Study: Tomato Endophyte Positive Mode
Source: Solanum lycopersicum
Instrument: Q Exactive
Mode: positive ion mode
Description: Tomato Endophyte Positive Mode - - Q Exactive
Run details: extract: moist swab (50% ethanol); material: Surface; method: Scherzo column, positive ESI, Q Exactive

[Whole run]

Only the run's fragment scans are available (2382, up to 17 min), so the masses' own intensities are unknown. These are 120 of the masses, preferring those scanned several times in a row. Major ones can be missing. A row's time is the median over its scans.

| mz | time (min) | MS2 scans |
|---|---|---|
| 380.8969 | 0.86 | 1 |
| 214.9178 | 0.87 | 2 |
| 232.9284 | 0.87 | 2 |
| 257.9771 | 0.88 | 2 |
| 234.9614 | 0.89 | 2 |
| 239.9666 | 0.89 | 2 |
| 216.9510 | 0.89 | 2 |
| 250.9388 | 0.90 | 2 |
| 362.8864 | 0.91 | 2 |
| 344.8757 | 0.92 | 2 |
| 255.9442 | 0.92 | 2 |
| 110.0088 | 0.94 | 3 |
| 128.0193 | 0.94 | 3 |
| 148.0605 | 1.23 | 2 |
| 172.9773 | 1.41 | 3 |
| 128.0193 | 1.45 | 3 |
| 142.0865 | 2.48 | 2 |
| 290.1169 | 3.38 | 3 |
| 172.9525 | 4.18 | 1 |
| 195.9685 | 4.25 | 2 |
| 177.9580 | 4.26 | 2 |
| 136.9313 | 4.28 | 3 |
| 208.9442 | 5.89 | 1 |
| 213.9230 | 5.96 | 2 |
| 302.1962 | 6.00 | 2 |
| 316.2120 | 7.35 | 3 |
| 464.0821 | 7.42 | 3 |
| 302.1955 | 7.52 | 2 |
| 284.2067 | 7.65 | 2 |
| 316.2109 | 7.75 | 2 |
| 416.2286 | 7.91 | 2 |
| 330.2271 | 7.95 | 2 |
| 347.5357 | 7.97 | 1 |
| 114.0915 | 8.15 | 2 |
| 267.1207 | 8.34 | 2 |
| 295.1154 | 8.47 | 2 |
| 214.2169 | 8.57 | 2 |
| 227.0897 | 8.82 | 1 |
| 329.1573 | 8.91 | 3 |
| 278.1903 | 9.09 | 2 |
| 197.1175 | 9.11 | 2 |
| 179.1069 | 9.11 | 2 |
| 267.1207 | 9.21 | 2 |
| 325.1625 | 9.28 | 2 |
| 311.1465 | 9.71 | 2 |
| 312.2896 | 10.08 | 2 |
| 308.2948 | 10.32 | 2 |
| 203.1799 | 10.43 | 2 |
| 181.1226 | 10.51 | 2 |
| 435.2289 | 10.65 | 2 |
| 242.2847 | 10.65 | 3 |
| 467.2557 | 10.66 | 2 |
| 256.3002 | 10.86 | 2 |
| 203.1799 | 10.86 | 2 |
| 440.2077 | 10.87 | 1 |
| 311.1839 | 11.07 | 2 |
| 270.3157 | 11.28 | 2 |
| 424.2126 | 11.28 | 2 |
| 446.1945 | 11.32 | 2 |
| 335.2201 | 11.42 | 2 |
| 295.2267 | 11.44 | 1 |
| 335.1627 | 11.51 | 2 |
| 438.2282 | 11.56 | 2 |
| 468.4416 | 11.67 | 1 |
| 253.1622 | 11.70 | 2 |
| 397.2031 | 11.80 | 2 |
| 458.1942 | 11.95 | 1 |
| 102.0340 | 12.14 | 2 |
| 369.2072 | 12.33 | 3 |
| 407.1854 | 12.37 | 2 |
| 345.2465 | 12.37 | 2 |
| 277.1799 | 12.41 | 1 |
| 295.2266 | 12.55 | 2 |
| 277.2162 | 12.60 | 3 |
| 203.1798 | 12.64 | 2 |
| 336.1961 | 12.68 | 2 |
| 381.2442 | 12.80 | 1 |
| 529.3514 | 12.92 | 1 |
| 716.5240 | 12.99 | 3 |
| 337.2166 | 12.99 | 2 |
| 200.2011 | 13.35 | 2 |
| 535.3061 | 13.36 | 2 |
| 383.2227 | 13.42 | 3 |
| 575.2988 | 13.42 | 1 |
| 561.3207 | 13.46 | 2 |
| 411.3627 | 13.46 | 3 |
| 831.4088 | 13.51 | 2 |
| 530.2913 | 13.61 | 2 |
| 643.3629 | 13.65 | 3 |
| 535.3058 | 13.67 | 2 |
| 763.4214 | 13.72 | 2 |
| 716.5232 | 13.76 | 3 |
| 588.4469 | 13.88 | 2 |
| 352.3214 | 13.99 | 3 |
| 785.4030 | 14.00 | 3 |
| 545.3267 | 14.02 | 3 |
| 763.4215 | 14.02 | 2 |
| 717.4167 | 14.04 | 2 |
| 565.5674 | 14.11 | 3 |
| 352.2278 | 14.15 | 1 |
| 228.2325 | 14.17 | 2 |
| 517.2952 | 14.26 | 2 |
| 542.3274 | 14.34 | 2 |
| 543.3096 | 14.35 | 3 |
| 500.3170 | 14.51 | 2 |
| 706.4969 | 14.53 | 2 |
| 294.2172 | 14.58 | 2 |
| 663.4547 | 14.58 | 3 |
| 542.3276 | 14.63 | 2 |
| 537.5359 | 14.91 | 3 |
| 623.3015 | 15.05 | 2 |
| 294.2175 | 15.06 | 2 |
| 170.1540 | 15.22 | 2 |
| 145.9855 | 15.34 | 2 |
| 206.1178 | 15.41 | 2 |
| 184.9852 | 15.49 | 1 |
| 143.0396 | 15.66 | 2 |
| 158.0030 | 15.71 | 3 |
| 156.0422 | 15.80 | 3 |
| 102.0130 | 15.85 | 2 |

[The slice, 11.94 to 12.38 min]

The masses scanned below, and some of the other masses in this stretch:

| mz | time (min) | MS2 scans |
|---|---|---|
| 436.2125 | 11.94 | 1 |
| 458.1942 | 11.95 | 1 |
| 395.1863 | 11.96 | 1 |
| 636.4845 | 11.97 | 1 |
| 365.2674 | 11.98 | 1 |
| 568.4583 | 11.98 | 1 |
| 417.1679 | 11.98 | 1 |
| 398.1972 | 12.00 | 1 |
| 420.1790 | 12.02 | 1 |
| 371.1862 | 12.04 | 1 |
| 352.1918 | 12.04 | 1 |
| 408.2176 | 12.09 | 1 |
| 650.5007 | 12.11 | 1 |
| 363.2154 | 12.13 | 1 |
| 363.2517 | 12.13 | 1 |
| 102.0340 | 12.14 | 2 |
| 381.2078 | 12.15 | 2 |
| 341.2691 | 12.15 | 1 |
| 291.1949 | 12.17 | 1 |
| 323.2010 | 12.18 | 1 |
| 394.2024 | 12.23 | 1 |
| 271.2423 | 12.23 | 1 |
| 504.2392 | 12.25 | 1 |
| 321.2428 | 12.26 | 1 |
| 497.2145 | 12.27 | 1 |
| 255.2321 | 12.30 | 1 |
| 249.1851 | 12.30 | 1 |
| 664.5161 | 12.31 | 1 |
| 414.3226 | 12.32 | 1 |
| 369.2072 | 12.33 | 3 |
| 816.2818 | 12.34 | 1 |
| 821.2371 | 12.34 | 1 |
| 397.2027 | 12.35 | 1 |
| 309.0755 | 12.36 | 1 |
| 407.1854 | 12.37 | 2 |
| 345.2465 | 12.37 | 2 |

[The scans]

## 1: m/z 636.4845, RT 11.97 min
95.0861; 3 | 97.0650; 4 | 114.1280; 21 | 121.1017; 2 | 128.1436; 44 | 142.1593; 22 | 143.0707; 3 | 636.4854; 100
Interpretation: Tentative formulas, best first: C37H66NO7+, score 0.68. Under C37H66NO7+: assigned product ions: 143.0707 C7H11O3+, 142.1593 C9H20N+, 128.1436 C8H18N+, 121.1017 C9H13+, 114.1280 C7H16N+, 97.0650 C6H9O+, 95.0861 C7H11+. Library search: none.

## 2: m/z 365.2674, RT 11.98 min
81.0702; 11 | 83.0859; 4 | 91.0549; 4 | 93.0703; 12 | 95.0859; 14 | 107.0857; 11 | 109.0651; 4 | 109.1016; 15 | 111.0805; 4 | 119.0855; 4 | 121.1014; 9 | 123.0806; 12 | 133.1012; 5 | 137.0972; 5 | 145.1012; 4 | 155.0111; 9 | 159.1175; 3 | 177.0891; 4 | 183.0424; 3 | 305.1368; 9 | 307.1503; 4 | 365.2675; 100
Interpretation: Fragments with one fitting formula: 159.1175 C12H15+, 145.1012 C11H13+, 137.0972 C9H13O+, 133.1012 C10H13+, 121.1014 C9H13+, 119.0855 C9H11+, 109.1016 C8H13+, 107.0857 C8H11+, 95.0859 C7H11+, 93.0703 C7H9+, 91.0549 C7H7+, 83.0859 C6H11+, 81.0702 C6H9+. Tentative formulas, best first: C22H37O4+, score 0.24. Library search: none. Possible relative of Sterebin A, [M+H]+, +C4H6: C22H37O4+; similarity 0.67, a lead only.

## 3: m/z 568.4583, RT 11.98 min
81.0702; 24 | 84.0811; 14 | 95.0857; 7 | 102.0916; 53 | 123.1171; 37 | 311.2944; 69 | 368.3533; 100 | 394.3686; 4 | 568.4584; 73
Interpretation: Ion C33H62NO6+, likely [M+H]+ of C33H61NO6; structure open. Confidence 0.97. Class: Fatty Acyls.
Chance of each structure for C33H61NO6 [M+H]+:
- CCCCCCCCCCCCCCCCCC(=O)OCCN1C(C)(C)CC(OC(=O)CCC(=O)O)CC1(C)C (in silico), p=22%
- other, p=78%
Fragment ions:
- m/z 568.4584 C33H62NO6+ (precursor)
- m/z 394.3686 C25H48NO2+ loss of C8H14O4
- m/z 368.3533 C23H46NO2+
- m/z 311.2944 C20H39O2+
- m/z 123.1171 C9H15+
- m/z 102.0916 C5H12NO+
- m/z 95.0857 C7H11+
- m/z 84.0811 C5H10N+
- m/z 81.0702 C6H9+

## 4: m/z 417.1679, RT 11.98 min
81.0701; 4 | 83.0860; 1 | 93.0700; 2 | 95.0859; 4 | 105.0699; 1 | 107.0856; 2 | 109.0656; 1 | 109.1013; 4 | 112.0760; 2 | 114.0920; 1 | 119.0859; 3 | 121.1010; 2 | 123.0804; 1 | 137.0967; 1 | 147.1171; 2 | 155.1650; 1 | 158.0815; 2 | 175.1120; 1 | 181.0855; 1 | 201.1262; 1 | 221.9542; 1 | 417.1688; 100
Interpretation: Fragments with one fitting formula: 147.1171 C11H15+, 137.0967 C9H13O+, 121.1010 C9H13+, 119.0859 C9H11+, 114.0920 C6H12NO+, 109.1013 C8H13+, 109.0656 C7H9O+, 107.0856 C8H11+, 105.0699 C8H9+, 95.0859 C7H11+, 93.0700 C7H9+, 83.0860 C6H11+, 81.0701 C6H9+. Formula: undetermined. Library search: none.

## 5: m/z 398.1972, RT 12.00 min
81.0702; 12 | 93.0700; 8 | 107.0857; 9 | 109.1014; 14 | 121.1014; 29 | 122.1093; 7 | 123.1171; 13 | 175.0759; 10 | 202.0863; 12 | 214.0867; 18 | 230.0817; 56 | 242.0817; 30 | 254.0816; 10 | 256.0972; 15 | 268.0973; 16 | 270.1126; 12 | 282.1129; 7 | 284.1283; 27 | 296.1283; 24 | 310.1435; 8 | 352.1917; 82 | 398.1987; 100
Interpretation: Best ion formula, uncertain: C23H28NO5+. Confidence 0.69.
Fragment ions:
- m/z 398.1987 C23H28NO5+ (precursor)
- m/z 352.1917 C22H26NO3+ loss of CH2O2
- m/z 310.1435 C19H20NO3+ loss of C4H8O2
- m/z 296.1283 C18H18NO3+ loss of C5H10O2
- m/z 284.1283 C17H18NO3+ loss of C6H10O2
- m/z 282.1129 C17H16NO3+ loss of C6H12O2
- m/z 270.1126 C16H16NO3+ loss of C7H12O2
- m/z 268.0973 C16H14NO3+ loss of C7H14O2
- m/z 256.0972 C15H14NO3+ loss of C8H14O2
- m/z 254.0816 C15H12NO3+ loss of C8H16O2
- m/z 242.0817 C14H12NO3+ loss of C9H16O2
- m/z 230.0817 C13H12NO3+ loss of C10H16O2
- m/z 214.0867 C13H12NO2+ loss of C10H16O3
- m/z 202.0863 C12H12NO2+ loss of C11H16O3
- m/z 175.0759 C11H11O2+
- m/z 123.1171 C9H15+
- m/z 121.1014 C9H13+
- m/z 109.1014 C8H13+
- m/z 107.0857 C8H11+
- m/z 93.0700 C7H9+
- m/z 81.0702 C6H9+

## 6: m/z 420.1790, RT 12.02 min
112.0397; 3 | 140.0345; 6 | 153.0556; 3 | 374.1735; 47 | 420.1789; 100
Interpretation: Losses from the precursor: CH2O2 to 374.1735. Fragments with one fitting formula: 153.0556 C8H9O3+, 140.0345 C6H6NO3+, 112.0397 C5H6NO2+. Tentative formulas, best first: C19H31ClNO7+, score 0.42; C23H27NNaO5+, score 0.22; C20H26N3O7+, score 0.16. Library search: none.

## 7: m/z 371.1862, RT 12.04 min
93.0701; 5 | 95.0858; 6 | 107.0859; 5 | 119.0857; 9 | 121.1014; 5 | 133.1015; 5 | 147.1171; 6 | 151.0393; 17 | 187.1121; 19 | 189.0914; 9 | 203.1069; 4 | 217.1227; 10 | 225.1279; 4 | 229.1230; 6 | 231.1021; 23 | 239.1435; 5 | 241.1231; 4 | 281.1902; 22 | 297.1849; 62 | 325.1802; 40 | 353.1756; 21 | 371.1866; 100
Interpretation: Best ion formula, uncertain: C22H27O5+. Confidence 0.74.
Fragment ions:
- m/z 371.1866 C22H27O5+ (precursor)
- m/z 353.1756 C22H25O4+ loss of H2O
- m/z 325.1802 C21H25O3+ loss of CH2O2
- m/z 297.1849 C20H25O2+ loss of C2H2O3
- m/z 281.1902 C20H25O+ loss of C2H2O4
- m/z 241.1231 C16H17O2+ loss of C6H10O3
- m/z 239.1435 C17H19O+ loss of C5H8O4
- m/z 231.1021 C14H15O3+ loss of C8H12O2
- m/z 229.1230 C15H17O2+ loss of C7H10O3
- m/z 225.1279 C16H17O+ loss of C6H10O4
- m/z 217.1227 C14H17O2+ loss of C8H10O3
- m/z 203.1069 C13H15O2+ loss of C9H12O3
- m/z 189.0914 C12H13O2+ loss of C10H14O3
- m/z 187.1121 C13H15O+ loss of C9H12O4
- m/z 151.0393 C8H7O3+
- m/z 147.1171 C11H15+
- m/z 133.1015 C10H13+
- m/z 121.1014 C9H13+
- m/z 119.0857 C9H11+
- m/z 107.0859 C8H11+
- m/z 95.0858 C7H11+
- m/z 93.0701 C7H9+

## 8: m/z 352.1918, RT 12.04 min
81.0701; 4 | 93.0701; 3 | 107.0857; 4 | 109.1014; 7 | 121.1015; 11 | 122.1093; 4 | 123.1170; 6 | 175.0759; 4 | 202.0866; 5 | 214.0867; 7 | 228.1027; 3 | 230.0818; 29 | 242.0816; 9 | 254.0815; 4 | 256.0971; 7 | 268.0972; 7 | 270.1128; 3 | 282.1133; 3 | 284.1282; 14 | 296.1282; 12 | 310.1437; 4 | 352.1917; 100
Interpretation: Reads as metal adduct ion. Confidence 0.61.

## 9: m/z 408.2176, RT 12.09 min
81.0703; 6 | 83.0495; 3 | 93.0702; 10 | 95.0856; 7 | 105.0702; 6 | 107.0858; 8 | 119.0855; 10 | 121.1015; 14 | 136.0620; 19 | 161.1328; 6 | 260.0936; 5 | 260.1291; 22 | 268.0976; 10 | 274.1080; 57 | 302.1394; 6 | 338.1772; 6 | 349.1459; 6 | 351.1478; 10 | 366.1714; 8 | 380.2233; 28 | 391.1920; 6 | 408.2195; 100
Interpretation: Ion C25H30NO4+, likely [M+H]+ of C25H29NO4; structure open. Confidence 0.72.
Fragment ions:
- m/z 408.2195 C25H30NO4+ (precursor)
- m/z 391.1920 C25H27O4+ loss of NH3
- m/z 380.2233 C24H30NO3+ loss of CO
- m/z 366.1714 C22H24NO4+ loss of C3H6
- m/z 351.1478 C21H21NO4+•
- m/z 349.1459 C22H21O4+ loss of C3H9N
- m/z 338.1772 C21H24NO3+ loss of C4H6O
- m/z 302.1394 C17H20NO4+ loss of C8H10
- m/z 274.1080 C15H16NO4+ loss of C10H14
- m/z 268.0976 C16H14NO3+ loss of C9H16O
- m/z 260.1291 C15H18NO3+ loss of C10H12O
- m/z 260.0936 C14H14NO4+ loss of C11H16
- m/z 161.1328 C12H17+
- m/z 121.1015 C9H13+
- m/z 119.0855 C9H11+
- m/z 107.0858 C8H11+
- m/z 105.0702 C8H9+
- m/z 95.0856 C7H11+
- m/z 93.0702 C7H9+
- m/z 83.0495 C5H7O+
- m/z 81.0703 C6H9+

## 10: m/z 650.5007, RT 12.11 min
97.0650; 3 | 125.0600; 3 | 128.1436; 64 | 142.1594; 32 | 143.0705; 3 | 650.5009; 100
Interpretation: Tentative formulas, best first: C38H68NO7+, score 0.65. Under C38H68NO7+: fragments: 143.0705 C7H11O3+, 142.1594 C9H20N+, 128.1436 C8H18N+, 125.0600 C7H9O2+, 97.0650 C6H9O+. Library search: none.

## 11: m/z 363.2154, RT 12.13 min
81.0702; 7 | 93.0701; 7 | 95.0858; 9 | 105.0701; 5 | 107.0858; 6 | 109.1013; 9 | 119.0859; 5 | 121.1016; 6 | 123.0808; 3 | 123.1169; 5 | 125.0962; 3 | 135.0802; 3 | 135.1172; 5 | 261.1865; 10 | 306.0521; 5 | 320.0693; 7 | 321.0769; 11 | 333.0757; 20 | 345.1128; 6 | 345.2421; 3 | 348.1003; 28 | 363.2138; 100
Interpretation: Best ion formula, uncertain: C19H32NaO5+. Another ion of the same compound would help confirm this.

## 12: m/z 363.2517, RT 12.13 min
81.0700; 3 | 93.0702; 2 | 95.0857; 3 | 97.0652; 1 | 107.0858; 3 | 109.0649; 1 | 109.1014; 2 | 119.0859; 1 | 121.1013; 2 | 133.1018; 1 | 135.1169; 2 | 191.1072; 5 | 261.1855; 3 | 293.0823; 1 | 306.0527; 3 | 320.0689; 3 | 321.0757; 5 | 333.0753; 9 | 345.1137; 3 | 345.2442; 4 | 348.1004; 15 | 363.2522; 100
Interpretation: Best ion formula, uncertain: C22H35O4+. This scan alone may not settle the call.

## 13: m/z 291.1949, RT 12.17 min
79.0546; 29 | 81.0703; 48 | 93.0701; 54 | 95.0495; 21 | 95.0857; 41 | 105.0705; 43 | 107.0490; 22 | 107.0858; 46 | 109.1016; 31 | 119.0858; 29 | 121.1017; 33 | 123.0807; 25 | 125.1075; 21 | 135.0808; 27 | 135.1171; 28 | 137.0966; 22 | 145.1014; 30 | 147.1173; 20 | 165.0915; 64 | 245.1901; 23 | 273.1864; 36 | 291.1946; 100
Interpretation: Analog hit: FA 18:4 | [M+H]+ | delta +13.9793 | +O -H2. Ion C18H27O3+, neutral C18H26O3. The link is tentative.
Fragment ions:
- m/z 291.1946 C18H27O3+ (precursor)
- m/z 273.1864 C18H25O2+ loss of H2O
- m/z 165.0915 C10H13O2+ loss of C8H14O
- m/z 147.1173 C11H15+ loss of C7H12O3
- m/z 145.1014 C11H13+ loss of C7H14O3
- m/z 137.0966 C9H13O+ loss of C9H14O2
- m/z 135.1171 C10H15+ loss of C8H12O3
- m/z 135.0808 C9H11O+ loss of C9H16O2
- m/z 123.0807 C8H11O+ loss of C10H16O2
- m/z 121.1017 C9H13+ loss of C9H14O3
- m/z 119.0858 C9H11+ loss of C9H16O3
- m/z 109.1016 C8H13+ loss of C10H14O3
- m/z 107.0858 C8H11+ loss of C10H16O3
- m/z 107.0490 C7H7O+ loss of C11H20O2
- m/z 105.0705 C8H9+ loss of C10H18O3
- m/z 95.0857 C7H11+ loss of C11H16O3
- m/z 95.0495 C6H7O+ loss of C12H20O2
- m/z 93.0701 C7H9+ loss of C11H18O3
- m/z 81.0703 C6H9+
- m/z 79.0546 C6H7+

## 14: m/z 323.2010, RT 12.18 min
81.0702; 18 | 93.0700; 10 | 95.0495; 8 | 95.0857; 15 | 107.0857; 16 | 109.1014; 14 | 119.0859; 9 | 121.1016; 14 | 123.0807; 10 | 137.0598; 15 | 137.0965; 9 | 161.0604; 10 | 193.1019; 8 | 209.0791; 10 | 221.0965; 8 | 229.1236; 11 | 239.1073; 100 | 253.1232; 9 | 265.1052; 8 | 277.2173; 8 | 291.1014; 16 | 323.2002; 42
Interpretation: The ion is best explained as C22H27O2+.
Fragment ions:
- m/z 323.2002 C22H27O2+ (precursor)
- m/z 253.1232 C17H17O2+ loss of C5H10
- m/z 239.1073 C16H15O2+ loss of C6H12
- m/z 229.1236 C15H17O2+ loss of C7H10
- m/z 221.0965 C16H13O+ loss of C6H14O
- m/z 193.1019 C15H13+ loss of C7H14O2
- m/z 161.0604 C10H9O2+ loss of C12H18
- m/z 137.0965 C9H13O+ loss of C13H14O
- m/z 137.0598 C8H9O2+ loss of C14H18
- m/z 123.0807 C8H11O+
- m/z 121.1016 C9H13+
- m/z 119.0859 C9H11+
- m/z 109.1014 C8H13+
- m/z 107.0857 C8H11+
- m/z 95.0857 C7H11+
- m/z 95.0495 C6H7O+
- m/z 93.0700 C7H9+
- m/z 81.0702 C6H9+

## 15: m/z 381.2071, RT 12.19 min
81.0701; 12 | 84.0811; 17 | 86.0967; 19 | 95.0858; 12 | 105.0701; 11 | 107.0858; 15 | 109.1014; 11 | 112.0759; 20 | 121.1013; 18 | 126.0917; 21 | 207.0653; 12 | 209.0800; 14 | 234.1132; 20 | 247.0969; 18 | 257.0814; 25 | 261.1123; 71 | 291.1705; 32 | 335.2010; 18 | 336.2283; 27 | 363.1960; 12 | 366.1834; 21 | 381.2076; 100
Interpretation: Losses from the precursor: H2O to 363.1960, CH2O2 to 335.2010. Fragments with one fitting formula: 121.1013 C9H13+, 109.1014 C8H13+, 107.0858 C8H11+, 105.0701 C8H9+, 95.0858 C7H11+, 86.0967 C5H12N+, 84.0811 C5H10N+, 81.0701 C6H9+. Formula: undetermined. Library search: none.

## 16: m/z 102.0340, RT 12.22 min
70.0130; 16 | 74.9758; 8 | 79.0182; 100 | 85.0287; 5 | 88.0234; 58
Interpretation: Formula: undetermined. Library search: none.

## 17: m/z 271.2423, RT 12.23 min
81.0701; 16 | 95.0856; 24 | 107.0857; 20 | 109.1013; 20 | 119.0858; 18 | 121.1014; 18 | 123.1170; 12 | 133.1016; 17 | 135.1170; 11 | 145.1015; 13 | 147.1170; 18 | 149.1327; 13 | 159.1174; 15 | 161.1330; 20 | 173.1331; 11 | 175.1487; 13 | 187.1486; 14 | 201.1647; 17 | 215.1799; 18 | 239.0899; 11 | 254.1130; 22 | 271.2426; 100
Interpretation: Composition C20H31+; not identified further. Confidence 1.00.
Fragment ions:
- m/z 271.2426 C20H31+ (precursor)
- m/z 215.1799 C16H23+ loss of C4H8
- m/z 201.1647 C15H21+ loss of C5H10
- m/z 187.1486 C14H19+ loss of C6H12
- m/z 175.1487 C13H19+ loss of C7H12
- m/z 173.1331 C13H17+ loss of C7H14
- m/z 161.1330 C12H17+ loss of C8H14
- m/z 159.1174 C12H15+ loss of C8H16
- m/z 149.1327 C11H17+ loss of C9H14
- m/z 147.1170 C11H15+ loss of C9H16
- m/z 145.1015 C11H13+ loss of C9H18
- m/z 135.1170 C10H15+ loss of C10H16
- m/z 133.1016 C10H13+ loss of C10H18
- m/z 123.1170 C9H15+ loss of C11H16
- m/z 121.1014 C9H13+ loss of C11H18
- m/z 119.0858 C9H11+ loss of C11H20
- m/z 109.1013 C8H13+ loss of C12H18
- m/z 107.0857 C8H11+ loss of C12H20
- m/z 95.0856 C7H11+ loss of C13H20
- m/z 81.0701 C6H9+ loss of C14H22

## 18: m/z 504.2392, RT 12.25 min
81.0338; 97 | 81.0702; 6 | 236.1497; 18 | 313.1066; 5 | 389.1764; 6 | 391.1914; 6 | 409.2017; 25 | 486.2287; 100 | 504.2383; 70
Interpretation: Losses from the precursor: H2O to 486.2287. Tentative formulas, best first: C30H34NO6+, score 0.81; C25H39NNaO6S+, score 0.10. Under C30H34NO6+: peaks explained: 486.2287 C30H32NO5+, 409.2017 C25H29O5+, 391.1914 C25H27O4+, 389.1764 C25H25O4+, 313.1066 C18H17O5+, 236.1497 C10H22NO5+, 81.0702 C6H9+, 81.0338 C5H5O+. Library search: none.

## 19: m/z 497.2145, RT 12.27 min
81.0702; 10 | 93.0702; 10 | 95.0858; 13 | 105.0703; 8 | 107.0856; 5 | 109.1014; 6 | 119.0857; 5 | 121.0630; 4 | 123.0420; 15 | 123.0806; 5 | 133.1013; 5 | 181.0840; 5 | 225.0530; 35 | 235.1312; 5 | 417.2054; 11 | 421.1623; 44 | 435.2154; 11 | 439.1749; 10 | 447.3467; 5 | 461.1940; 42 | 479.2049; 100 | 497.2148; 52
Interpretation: Best ion formula, uncertain: C26H34NaO8+. Confidence 0.62.
Fragment ions:
- m/z 497.2148 C26H34NaO8+ (precursor)
- m/z 479.2049 C26H32NaO7+ loss of H2O
- m/z 435.2154 C25H32NaO5+ loss of CH2O3
- m/z 421.1623 C23H26NaO6+ loss of C3H8O2
- m/z 417.2054 C25H30NaO4+ loss of CH4O4
- m/z 235.1312 C12H20NaO3+
- m/z 225.0530 C12H10NaO3+
- m/z 181.0840 C8H14NaO3+
- m/z 133.1013 C10H13+
- m/z 123.0806 C8H11O+
- m/z 123.0420 C5H8NaO2+
- m/z 121.0630 C6H10NaO+
- m/z 119.0857 C9H11+
- m/z 109.1014 C8H13+
- m/z 107.0856 C8H11+
- m/z 105.0703 C8H9+
- m/z 95.0858 C7H11+
- m/z 93.0702 C7H9+
- m/z 81.0702 C6H9+

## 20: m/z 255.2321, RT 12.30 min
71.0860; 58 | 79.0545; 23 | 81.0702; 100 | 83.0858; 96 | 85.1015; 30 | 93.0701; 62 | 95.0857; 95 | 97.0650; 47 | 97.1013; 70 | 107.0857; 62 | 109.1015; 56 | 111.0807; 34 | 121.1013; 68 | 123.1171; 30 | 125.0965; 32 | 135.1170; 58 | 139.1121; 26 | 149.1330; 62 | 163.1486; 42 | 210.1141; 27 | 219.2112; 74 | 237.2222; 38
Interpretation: Precursor ion composition C16H31O2+; no structure assigned.
Fragment ions:
- m/z 237.2222 C16H29O+ loss of H2O
- m/z 219.2112 C16H27+ loss of 2 H2O
- m/z 139.1121 C9H15O+ loss of C7H16O
- m/z 135.1170 C10H15+
- m/z 125.0965 C8H13O+ loss of C8H18O
- m/z 123.1171 C9H15+ loss of C7H16O2
- m/z 121.1013 C9H13+
- m/z 111.0807 C7H11O+ loss of C9H20O
- m/z 109.1015 C8H13+ loss of C8H18O2
- m/z 107.0857 C8H11+
- m/z 97.1013 C7H13+ loss of C9H18O2
- m/z 97.0650 C6H9O+ loss of C10H22O
- m/z 95.0857 C7H11+ loss of C9H20O2
- m/z 93.0701 C7H9+
- m/z 85.1015 C6H13+ loss of C10H18O2
- m/z 83.0858 C6H11+ loss of C10H20O2
- m/z 81.0702 C6H9+ loss of C10H22O2
- m/z 79.0545 C6H7+
- m/z 71.0860 C5H11+ loss of C11H20O2

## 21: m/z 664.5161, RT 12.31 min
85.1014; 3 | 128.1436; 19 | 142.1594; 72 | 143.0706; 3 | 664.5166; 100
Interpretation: Tentative formulas, best first: C39H70NO7+, score 0.79. If right, neutral C39H69NO7, [M+H]+. Under C39H70NO7+: fragment formulas: 143.0706 C7H11O3+, 142.1594 C9H20N+, 128.1436 C8H18N+, 85.1014 C6H13+. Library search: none.

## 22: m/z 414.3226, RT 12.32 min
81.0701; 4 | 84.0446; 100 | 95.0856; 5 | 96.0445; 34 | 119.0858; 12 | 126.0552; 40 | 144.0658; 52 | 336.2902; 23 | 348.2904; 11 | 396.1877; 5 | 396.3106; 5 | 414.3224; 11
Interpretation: Composition C23H44NO5+; not identified further. Confidence 1.00. Class: Organooxygen compounds.
Fragment ions:
- m/z 414.3224 C23H44NO5+ (precursor)
- m/z 396.3106 C23H42NO4+ loss of H2O
- m/z 348.2904 C22H38NO2+
- m/z 336.2902 C21H38NO2+ loss of C2H6O3
- m/z 144.0658 C6H10NO3+
- m/z 126.0552 C6H8NO2+
- m/z 119.0858 C9H11+
- m/z 96.0445 C5H6NO+
- m/z 95.0856 C7H11+
- m/z 84.0446 C4H6NO+
- m/z 81.0701 C6H9+

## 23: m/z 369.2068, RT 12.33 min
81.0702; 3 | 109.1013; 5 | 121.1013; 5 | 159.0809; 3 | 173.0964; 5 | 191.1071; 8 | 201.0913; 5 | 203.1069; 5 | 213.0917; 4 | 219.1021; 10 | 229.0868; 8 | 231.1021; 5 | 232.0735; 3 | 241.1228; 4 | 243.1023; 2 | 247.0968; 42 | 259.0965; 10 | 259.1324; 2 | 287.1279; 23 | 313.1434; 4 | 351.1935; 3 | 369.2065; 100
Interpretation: Best ion formula, uncertain: C23H29O4+. Confidence 0.54.
Fragment ions:
- m/z 369.2065 C23H29O4+ (precursor)
- m/z 313.1434 C19H21O4+ loss of C4H8
- m/z 287.1279 C17H19O4+ loss of C6H10
- m/z 259.1324 C16H19O3+ loss of C7H10O
- m/z 259.0965 C15H15O4+ loss of C8H14
- m/z 247.0968 C14H15O4+ loss of C9H14
- m/z 243.1023 C15H15O3+ loss of C8H14O
- m/z 241.1228 C16H17O2+ loss of C7H12O2
- m/z 231.1021 C14H15O3+ loss of C9H14O
- m/z 229.0868 C14H13O3+ loss of C9H16O
- m/z 219.1021 C13H15O3+ loss of C10H14O
- m/z 213.0917 C14H13O2+ loss of C9H16O2
- m/z 203.1069 C13H15O2+ loss of C10H14O2
- m/z 201.0913 C13H13O2+ loss of C10H16O2
- m/z 191.1071 C12H15O2+ loss of C11H14O2
- m/z 173.0964 C12H13O+ loss of C11H16O3
- m/z 159.0809 C11H11O+
- m/z 121.1013 C9H13+
- m/z 109.1013 C8H13+
- m/z 81.0702 C6H9+

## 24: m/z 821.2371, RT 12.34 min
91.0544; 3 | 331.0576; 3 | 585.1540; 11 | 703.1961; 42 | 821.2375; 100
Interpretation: [M+Na]+ of C50H38O10; a weak lead is O=C(Cc1ccccc1)Oc1c(OC(=O)Cc2ccccc2)c(-c2ccc(O)cc2)c(OC(=O)Cc2ccccc2)c(OC(=O)Cc2ccccc2)c1-c1ccc(O)cc1 or something close to it. Confidence 0.50.
Chance of each structure for C50H38O10 [M+Na]+:
- O=C(Cc1ccccc1)Oc1c(OC(=O)Cc2ccccc2)c(-c2ccc(O)cc2)c(OC(=O)Cc2ccccc2)c(OC(=O)Cc2ccccc2)c1-c1ccc(O)cc1, p=39%
- O=C(Cc1ccccc1)Oc1ccc(-c2c(O)c(OC(=O)Cc3ccccc3)c(-c3ccc(O)cc3)c(OC(=O)Cc3ccccc3)c2OC(=O)Cc2ccccc2)cc1 (in silico), p=3%
- other, p=58%
Fragment ions:
- m/z 821.2375 C50H38NaO10+ (precursor)
- m/z 331.0576 C18H12NaO5+
- m/z 91.0544 C7H7+

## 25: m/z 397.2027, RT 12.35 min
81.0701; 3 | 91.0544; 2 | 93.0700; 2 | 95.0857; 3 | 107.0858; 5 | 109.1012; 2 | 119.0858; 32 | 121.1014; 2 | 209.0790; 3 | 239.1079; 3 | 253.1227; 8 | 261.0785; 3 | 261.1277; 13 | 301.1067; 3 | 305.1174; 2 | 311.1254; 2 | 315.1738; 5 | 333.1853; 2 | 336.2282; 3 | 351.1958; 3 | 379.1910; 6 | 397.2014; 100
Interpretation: Losses from the precursor: H2O to 379.1910. Tentative formulas, best first: C24H29O5+, score 0.82. Under C24H29O5+: peaks explained: 379.1910 C24H27O4+, 351.1958 C23H27O3+, 333.1853 C23H25O2+, 315.1738 C23H23O+, 301.1067 C17H17O5+, 261.1277 C19H17O+, 253.1227 C17H17O2+, 239.1079 C16H15O2+, 121.1014 C9H13+, 119.0858 C9H11+, 109.1012 C8H13+, 107.0858 C8H11+, 95.0857 C7H11+, 93.0700 C7H9+, 91.0544 C7H7+, 81.0701 C6H9+. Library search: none.

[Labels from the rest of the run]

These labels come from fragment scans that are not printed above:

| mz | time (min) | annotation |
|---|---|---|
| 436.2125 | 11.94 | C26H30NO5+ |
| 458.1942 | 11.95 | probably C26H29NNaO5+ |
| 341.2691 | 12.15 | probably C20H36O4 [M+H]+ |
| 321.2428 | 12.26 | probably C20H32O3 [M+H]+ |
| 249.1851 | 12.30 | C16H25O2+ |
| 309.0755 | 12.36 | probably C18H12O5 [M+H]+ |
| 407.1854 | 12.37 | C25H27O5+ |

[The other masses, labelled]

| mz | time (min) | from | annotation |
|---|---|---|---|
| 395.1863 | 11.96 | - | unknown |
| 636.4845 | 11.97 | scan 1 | unknown |
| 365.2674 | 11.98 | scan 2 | unknown |
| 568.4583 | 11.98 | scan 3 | probably C33H61NO6 [M+H]+ |
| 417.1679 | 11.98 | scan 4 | unknown |
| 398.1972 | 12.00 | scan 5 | tentatively C23H28NO5+ |
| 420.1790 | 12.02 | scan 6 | unknown |
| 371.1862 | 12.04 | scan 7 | tentatively C22H27O5+ |
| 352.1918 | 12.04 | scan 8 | probably a metal adduct ion |
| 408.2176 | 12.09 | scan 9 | probably C25H29NO4 [M+H]+ |
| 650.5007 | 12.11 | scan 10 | unknown |
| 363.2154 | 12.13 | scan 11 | tentatively C19H32NaO5+ |
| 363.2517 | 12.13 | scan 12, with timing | tentatively C22H35O4+, though it may just be [M+Na]+ of the molecule that gives 341.2691 (C20H36O4) |
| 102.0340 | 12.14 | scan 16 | unknown |
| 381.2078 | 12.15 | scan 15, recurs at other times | unknown (perhaps background, or a peak's tail) |
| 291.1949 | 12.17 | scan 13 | probably C18H26O3 [M+H]+ |
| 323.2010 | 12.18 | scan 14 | C22H27O2+ |
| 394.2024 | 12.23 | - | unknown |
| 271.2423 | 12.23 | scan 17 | C20H31+ |
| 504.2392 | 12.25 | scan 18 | unknown |
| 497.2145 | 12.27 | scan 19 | tentatively C26H34NaO8+ |
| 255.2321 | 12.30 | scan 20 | C16H31O2+ |
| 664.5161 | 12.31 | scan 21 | unknown |
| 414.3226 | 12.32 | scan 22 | C23H44NO5+ |
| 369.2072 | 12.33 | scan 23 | tentatively C23H29O4+ |
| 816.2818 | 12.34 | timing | probably [M+NH4]+ of the molecule that gives 821.2371 (C50H38O10) |
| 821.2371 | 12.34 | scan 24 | tentatively O=C(Cc1ccccc1)Oc1c(OC(=O)Cc2ccccc2)c(-c2ccc(O)cc2)c(OC(=O)Cc2ccccc2)c(OC(=O)Cc2ccccc2)c1-c1ccc(O)cc1 or an isomer, C50H38O10 [M+Na]+ |
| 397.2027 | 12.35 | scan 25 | unknown |
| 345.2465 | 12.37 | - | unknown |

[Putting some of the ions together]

- At 12.34 min, 2 masses probably come from one molecule, tentatively O=C(Cc1ccccc1)Oc1c(OC(=O)Cc2ccccc2)c(-c2ccc(O)cc2)c(OC(=O)Cc2ccccc2)c(OC(=O)Cc2ccccc2)c1-c1ccc(O)cc1 or an isomer (C50H38O10): 821.2371 [M+Na]+ and 816.2818 [M+NH4]+.